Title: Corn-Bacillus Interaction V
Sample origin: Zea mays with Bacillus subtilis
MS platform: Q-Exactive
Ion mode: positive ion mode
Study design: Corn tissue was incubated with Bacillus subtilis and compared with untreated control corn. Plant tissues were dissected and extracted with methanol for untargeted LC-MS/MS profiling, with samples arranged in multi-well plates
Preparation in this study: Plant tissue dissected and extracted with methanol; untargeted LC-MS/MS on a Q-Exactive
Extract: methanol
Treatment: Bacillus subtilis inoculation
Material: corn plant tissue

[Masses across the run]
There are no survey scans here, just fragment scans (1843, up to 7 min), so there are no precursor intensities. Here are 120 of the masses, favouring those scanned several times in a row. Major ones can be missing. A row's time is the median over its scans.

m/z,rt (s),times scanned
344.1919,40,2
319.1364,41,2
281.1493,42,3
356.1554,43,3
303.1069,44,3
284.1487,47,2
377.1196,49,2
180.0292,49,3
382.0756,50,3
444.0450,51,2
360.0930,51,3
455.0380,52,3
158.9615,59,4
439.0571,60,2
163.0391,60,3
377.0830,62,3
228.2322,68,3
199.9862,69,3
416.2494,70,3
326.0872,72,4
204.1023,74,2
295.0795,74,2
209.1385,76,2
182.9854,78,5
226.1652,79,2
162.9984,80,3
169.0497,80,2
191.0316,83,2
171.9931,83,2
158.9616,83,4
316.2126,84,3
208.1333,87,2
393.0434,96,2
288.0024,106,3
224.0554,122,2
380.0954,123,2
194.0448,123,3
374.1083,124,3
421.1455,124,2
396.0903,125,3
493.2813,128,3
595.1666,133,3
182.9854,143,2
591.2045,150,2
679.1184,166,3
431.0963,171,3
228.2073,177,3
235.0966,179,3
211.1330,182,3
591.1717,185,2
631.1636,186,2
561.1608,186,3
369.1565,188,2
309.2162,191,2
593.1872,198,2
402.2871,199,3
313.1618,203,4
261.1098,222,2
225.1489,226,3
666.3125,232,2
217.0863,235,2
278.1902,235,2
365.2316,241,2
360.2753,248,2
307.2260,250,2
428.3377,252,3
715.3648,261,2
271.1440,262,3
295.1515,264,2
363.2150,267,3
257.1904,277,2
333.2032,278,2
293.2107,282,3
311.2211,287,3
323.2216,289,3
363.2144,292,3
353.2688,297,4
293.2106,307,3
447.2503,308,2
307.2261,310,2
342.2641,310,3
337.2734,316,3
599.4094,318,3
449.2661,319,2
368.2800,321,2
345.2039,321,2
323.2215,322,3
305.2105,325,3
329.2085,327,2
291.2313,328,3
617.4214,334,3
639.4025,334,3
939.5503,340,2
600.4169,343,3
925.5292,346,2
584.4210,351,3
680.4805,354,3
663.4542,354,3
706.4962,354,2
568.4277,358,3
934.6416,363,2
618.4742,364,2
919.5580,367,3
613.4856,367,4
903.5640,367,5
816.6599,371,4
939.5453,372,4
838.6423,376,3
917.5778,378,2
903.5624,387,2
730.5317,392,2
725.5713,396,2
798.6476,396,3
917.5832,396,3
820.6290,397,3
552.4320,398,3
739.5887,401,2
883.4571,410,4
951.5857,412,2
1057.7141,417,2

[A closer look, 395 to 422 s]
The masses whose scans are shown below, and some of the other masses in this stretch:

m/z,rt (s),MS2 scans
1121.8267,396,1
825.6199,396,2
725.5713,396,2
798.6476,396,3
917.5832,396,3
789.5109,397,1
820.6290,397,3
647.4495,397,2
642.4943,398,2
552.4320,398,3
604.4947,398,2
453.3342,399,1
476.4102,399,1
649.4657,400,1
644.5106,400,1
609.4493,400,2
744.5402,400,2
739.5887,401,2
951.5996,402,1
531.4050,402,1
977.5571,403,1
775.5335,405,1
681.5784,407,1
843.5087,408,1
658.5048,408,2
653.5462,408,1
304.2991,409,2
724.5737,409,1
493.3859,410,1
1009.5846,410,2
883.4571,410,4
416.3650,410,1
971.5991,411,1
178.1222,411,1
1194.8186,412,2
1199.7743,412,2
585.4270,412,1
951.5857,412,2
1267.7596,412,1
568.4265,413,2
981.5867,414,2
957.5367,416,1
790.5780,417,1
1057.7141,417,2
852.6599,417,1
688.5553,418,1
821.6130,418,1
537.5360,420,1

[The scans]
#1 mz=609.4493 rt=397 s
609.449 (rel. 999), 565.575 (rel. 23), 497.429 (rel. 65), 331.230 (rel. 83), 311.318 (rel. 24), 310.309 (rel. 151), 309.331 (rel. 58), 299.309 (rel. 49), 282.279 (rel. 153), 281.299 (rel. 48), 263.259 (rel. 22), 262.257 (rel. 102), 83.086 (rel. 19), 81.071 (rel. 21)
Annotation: Tentative composition C37H62NaO5+. This ion alone may not settle the call.

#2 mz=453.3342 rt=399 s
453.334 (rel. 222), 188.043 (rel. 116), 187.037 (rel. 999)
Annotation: Ion C28H46NaO3+, likely [M+Na]+ of C28H46O3; structure open. This ion alone may not settle the call. Estimated probability 0.71.

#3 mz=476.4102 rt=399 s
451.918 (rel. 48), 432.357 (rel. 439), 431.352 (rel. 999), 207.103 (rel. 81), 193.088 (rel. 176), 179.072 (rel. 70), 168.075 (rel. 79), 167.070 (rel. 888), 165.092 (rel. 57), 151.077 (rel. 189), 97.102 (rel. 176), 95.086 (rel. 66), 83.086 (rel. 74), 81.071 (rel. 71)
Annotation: Tentative composition C30H54NO3+. Estimated probability 0.60.

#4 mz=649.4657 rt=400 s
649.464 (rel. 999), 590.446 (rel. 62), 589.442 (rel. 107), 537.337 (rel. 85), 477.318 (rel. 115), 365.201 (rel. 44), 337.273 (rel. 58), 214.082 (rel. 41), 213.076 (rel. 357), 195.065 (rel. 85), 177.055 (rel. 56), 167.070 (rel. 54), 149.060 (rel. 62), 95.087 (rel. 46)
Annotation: Ion C36H66NaO8+, likely [M+Na]+ of C36H66O8; structure open. This scan alone may not settle the call. Estimated probability 0.83.

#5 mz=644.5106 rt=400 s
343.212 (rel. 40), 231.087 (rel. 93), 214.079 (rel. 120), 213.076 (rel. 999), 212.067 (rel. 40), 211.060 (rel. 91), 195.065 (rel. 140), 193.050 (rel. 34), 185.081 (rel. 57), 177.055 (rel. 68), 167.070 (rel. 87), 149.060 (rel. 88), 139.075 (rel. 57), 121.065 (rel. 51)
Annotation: Elutes with scan 4, and the two masses fit one molecule, C36H66O8, as [M+Na]+ there and [M+NH4]+ here. So this ion is probably C36H70NO8+.

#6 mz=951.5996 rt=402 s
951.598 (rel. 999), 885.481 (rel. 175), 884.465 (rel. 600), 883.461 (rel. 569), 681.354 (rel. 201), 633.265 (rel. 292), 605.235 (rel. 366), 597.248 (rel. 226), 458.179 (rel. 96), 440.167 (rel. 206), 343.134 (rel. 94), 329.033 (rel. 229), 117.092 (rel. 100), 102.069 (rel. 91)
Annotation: No confident match or formula.

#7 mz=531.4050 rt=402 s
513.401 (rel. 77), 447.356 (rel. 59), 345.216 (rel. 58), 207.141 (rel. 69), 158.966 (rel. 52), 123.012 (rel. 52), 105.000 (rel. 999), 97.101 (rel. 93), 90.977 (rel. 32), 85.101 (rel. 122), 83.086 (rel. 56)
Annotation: Ion C30H59O5S+, likely [M+H]+ of C30H58O5S; structure open. Estimated probability 0.97. Likely class: Carboxylic acids and derivatives.
Chance of each structure for C30H58O5S [M+H]+:
  Didodecyl 3,3'-sulphinylbispropionate, CCCCCCCCCCCCOC(=O)CC[S+]([O-])CCC(=O)OCCCCCCCCCCCC 20%
  CCCCCCCCCCCCOC(=O)CCSCC(O)C(=O)OCCCCCCCCCCCC 7%
  CCCCCCCCCCCCOC(=O)CCSCCC(=O)OCCCCCCCCCCCCO (in silico) 6%
  CCCCCCCCCCCCOC(=O)CCSCCC(=O)OCCCCCCC(O)CCCCC 5%
  none of these 62%

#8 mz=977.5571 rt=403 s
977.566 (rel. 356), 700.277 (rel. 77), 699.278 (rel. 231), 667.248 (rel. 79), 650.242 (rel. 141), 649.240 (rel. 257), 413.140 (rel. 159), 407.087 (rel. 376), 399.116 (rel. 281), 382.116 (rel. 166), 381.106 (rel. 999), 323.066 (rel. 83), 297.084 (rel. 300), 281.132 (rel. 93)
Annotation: Unknown.

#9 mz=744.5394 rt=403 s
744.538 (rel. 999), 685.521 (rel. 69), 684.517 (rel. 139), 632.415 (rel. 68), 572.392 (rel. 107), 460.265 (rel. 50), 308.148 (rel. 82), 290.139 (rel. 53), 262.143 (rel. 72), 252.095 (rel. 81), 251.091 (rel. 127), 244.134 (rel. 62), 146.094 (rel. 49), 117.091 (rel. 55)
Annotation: Mass differences fit C2H4O2 to 684.517. Low-mass fragments fit 117.091 C6H13O2+.

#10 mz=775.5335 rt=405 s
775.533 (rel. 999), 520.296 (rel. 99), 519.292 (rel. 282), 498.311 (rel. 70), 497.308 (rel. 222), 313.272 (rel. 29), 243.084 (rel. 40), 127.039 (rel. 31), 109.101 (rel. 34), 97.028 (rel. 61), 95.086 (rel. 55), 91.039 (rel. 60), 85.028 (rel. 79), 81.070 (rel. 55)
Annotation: Tentative composition C43H76NaO10+. This scan alone may not settle the call. Estimated probability 0.79.

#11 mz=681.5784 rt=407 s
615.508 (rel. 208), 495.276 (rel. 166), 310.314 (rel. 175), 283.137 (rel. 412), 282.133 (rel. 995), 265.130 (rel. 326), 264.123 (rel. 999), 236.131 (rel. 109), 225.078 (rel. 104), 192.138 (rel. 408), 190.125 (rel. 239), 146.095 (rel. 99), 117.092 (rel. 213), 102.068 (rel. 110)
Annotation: Ranked ion formulas (unconfirmed): C40H77N2O6+ 0.11.

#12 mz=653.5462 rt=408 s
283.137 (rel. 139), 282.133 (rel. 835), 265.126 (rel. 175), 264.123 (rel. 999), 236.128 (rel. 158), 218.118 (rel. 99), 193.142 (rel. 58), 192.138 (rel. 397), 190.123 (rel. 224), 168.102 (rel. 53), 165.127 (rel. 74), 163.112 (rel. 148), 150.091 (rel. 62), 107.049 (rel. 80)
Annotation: Low-mass fragments fit 165.127 C11H17O+, 163.112 C11H15O+, 150.091 C9H12NO+, 107.049 C7H7O+.

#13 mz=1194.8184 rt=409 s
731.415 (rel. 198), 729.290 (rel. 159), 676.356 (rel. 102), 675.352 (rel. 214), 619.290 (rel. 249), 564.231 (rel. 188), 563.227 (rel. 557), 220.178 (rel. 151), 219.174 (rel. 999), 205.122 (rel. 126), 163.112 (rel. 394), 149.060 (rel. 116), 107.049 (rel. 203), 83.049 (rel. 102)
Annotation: Likely Antioxidant 1010, CC(C)(C)c1cc(CCC(=O)OCC(COC(=O)CCc2cc(C(C)(C)C)c(O)c(C(C)(C)C)c2)(COC(=O)CCc2cc(C(C)(C)C)c(O)c(C(C)(C)C)c2)COC(=O)CCc2cc(C(C)(C)C)c(O)c(C(C)(C)C)c2)cc(C(C)(C)C)c1O (C73H108O12, [M+NH4]+). Estimated probability 0.84.
Chance of each structure for C73H108O12 [M+NH4]+:
  Antioxidant 1010, CC(C)(C)c1cc(CCC(=O)OCC(COC(=O)CCc2cc(C(C)(C)C)c(O)c(C(C)(C)C)c2)(COC(=O)CCc2cc(C(C)(C)C)c(O)c(C(C)(C)C)c2)COC(=O)CCc2cc(C(C)(C)C)c(O)c(C(C)(C)C)c2)cc(C(C)(C)C)c1O 84%
  none of these 16%

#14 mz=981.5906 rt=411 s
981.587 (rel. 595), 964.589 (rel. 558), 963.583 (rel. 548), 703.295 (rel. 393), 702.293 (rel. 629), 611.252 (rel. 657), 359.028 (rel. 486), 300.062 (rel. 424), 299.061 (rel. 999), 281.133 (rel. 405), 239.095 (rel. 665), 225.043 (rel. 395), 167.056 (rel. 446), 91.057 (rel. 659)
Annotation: Tentative composition C52H89N2O11S2+. This ion alone may not settle the call. Estimated probability 0.58.

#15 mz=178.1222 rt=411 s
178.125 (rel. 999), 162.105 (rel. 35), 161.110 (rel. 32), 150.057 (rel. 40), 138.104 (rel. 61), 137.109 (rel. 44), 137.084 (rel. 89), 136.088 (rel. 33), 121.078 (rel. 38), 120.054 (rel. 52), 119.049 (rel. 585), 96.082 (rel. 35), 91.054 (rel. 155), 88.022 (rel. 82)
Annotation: Ranked ion formulas (unconfirmed): C11H16NO+ 0.20. Mass differences fit C3H9N to 119.049. Low-mass fragments fit 91.054 C7H7+.

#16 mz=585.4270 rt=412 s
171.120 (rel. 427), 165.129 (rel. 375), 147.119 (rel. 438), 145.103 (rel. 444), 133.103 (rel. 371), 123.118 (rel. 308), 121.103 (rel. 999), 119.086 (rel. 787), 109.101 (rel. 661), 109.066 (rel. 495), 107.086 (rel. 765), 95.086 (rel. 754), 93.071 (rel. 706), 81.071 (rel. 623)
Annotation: Low-mass fragments fit 119.086 C9H11+, 109.101 C8H13+, 107.086 C8H11+, 95.086 C7H11+.

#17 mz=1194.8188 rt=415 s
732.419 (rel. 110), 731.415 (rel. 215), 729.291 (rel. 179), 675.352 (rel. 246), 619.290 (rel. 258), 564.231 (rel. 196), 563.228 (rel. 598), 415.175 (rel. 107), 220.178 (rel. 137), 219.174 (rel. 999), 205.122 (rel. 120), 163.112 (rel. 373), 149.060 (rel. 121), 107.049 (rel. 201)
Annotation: Likely Antioxidant 1010, CC(C)(C)c1cc(CCC(=O)OCC(COC(=O)CCc2cc(C(C)(C)C)c(O)c(C(C)(C)C)c2)(COC(=O)CCc2cc(C(C)(C)C)c(O)c(C(C)(C)C)c2)COC(=O)CCc2cc(C(C)(C)C)c(O)c(C(C)(C)C)c2)cc(C(C)(C)C)c1O (C73H108O12, [M+NH4]+). Estimated probability 0.84.
Chance of each structure for C73H108O12 [M+NH4]+:
  Antioxidant 1010, CC(C)(C)c1cc(CCC(=O)OCC(COC(=O)CCc2cc(C(C)(C)C)c(O)c(C(C)(C)C)c2)(COC(=O)CCc2cc(C(C)(C)C)c(O)c(C(C)(C)C)c2)COC(=O)CCc2cc(C(C)(C)C)c(O)c(C(C)(C)C)c2)cc(C(C)(C)C)c1O 84%
  none of these 16%

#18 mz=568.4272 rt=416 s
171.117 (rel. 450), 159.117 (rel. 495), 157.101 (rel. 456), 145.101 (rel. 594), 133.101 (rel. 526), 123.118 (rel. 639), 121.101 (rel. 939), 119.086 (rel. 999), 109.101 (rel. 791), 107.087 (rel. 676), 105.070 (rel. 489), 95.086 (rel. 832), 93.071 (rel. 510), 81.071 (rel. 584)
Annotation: Low-mass fragments fit 145.101 C11H13+, 121.101 C9H13+, 119.086 C9H11+, 109.101 C8H13+, 95.086 C7H11+.

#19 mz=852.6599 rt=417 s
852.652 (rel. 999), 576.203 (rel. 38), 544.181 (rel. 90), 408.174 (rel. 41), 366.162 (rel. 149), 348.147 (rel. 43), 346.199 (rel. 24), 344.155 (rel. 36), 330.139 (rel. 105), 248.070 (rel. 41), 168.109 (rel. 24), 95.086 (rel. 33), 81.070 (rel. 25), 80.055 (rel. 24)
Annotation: Low-mass fragments fit 81.070 C6H9+.

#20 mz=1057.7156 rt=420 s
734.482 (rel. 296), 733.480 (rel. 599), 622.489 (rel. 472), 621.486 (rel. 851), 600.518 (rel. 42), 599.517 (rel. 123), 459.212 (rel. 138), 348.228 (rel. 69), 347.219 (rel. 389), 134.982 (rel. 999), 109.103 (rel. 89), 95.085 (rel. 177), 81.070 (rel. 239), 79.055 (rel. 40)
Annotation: Low-mass fragments fit 95.085 C7H11+, 81.070 C6H9+.

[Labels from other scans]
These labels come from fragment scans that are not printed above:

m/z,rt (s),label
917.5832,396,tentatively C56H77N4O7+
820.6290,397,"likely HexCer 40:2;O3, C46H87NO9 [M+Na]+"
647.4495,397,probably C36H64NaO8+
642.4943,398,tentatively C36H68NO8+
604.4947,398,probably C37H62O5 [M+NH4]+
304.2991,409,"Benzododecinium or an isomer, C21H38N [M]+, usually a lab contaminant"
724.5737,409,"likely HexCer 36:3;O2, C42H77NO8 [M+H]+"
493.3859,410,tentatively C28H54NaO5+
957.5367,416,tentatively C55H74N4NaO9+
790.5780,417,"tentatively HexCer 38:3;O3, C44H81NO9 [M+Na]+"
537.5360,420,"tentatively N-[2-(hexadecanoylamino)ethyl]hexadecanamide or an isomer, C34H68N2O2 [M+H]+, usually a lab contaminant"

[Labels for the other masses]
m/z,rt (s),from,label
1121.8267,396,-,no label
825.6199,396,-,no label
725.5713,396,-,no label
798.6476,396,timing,probably [M+H]+ of the molecule that gives 820.6290 (likely HexCer 40:2;O3)
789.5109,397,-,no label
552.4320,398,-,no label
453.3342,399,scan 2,probably C28H46O3 [M+Na]+
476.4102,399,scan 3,tentatively C30H54NO3+
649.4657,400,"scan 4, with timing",probably [M+Na]+ of the molecule that gives 644.5106 (C36H66O8)
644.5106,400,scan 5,probably C36H66O8 [M+NH4]+
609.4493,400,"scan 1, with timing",probably [M+Na]+ of the molecule that gives 604.4947 (C37H62O5)
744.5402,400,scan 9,no label
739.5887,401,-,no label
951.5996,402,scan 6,no label
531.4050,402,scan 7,probably C30H58O5S [M+H]+
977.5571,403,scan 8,no label
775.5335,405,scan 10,tentatively C43H76NaO10+
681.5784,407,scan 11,no label
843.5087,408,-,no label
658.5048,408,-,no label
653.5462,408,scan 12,no label
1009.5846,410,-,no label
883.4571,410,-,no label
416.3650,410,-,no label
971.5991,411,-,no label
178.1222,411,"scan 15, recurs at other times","no label (perhaps background, or a peak's tail)"
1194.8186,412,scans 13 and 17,"likely Antioxidant 1010, C73H108O12 [M+NH4]+, usually a lab contaminant"
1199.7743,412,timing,"probably [M+Na]+ of the molecule that gives 1194.8186 (likely Antioxidant 1010), usually a lab contaminant"
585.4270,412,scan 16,no label
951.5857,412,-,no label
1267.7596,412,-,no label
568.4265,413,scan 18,no label
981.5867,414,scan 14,tentatively C52H89N2O11S2+
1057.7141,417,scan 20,no label
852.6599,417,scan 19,no label
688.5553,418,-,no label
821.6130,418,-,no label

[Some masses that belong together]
- At 397 s, 2 masses probably come from one molecule, likely HexCer 40:2;O3 (C46H87NO9): 820.6290 [M+Na]+ and 798.6476 [M+H]+.
- At 398 s, 2 masses probably come from one molecule, C37H62O5: 604.4947 [M+NH4]+ and 609.4493 [M+Na]+.
- At 400 s, 2 masses probably come from one molecule, C36H66O8: 644.5106 [M+NH4]+ and 649.4657 [M+Na]+.
- At 412 s, 2 masses probably come from one molecule, likely Antioxidant 1010 (C73H108O12), usually a lab contaminant: 1194.8186 [M+NH4]+ and 1199.7743 [M+Na]+.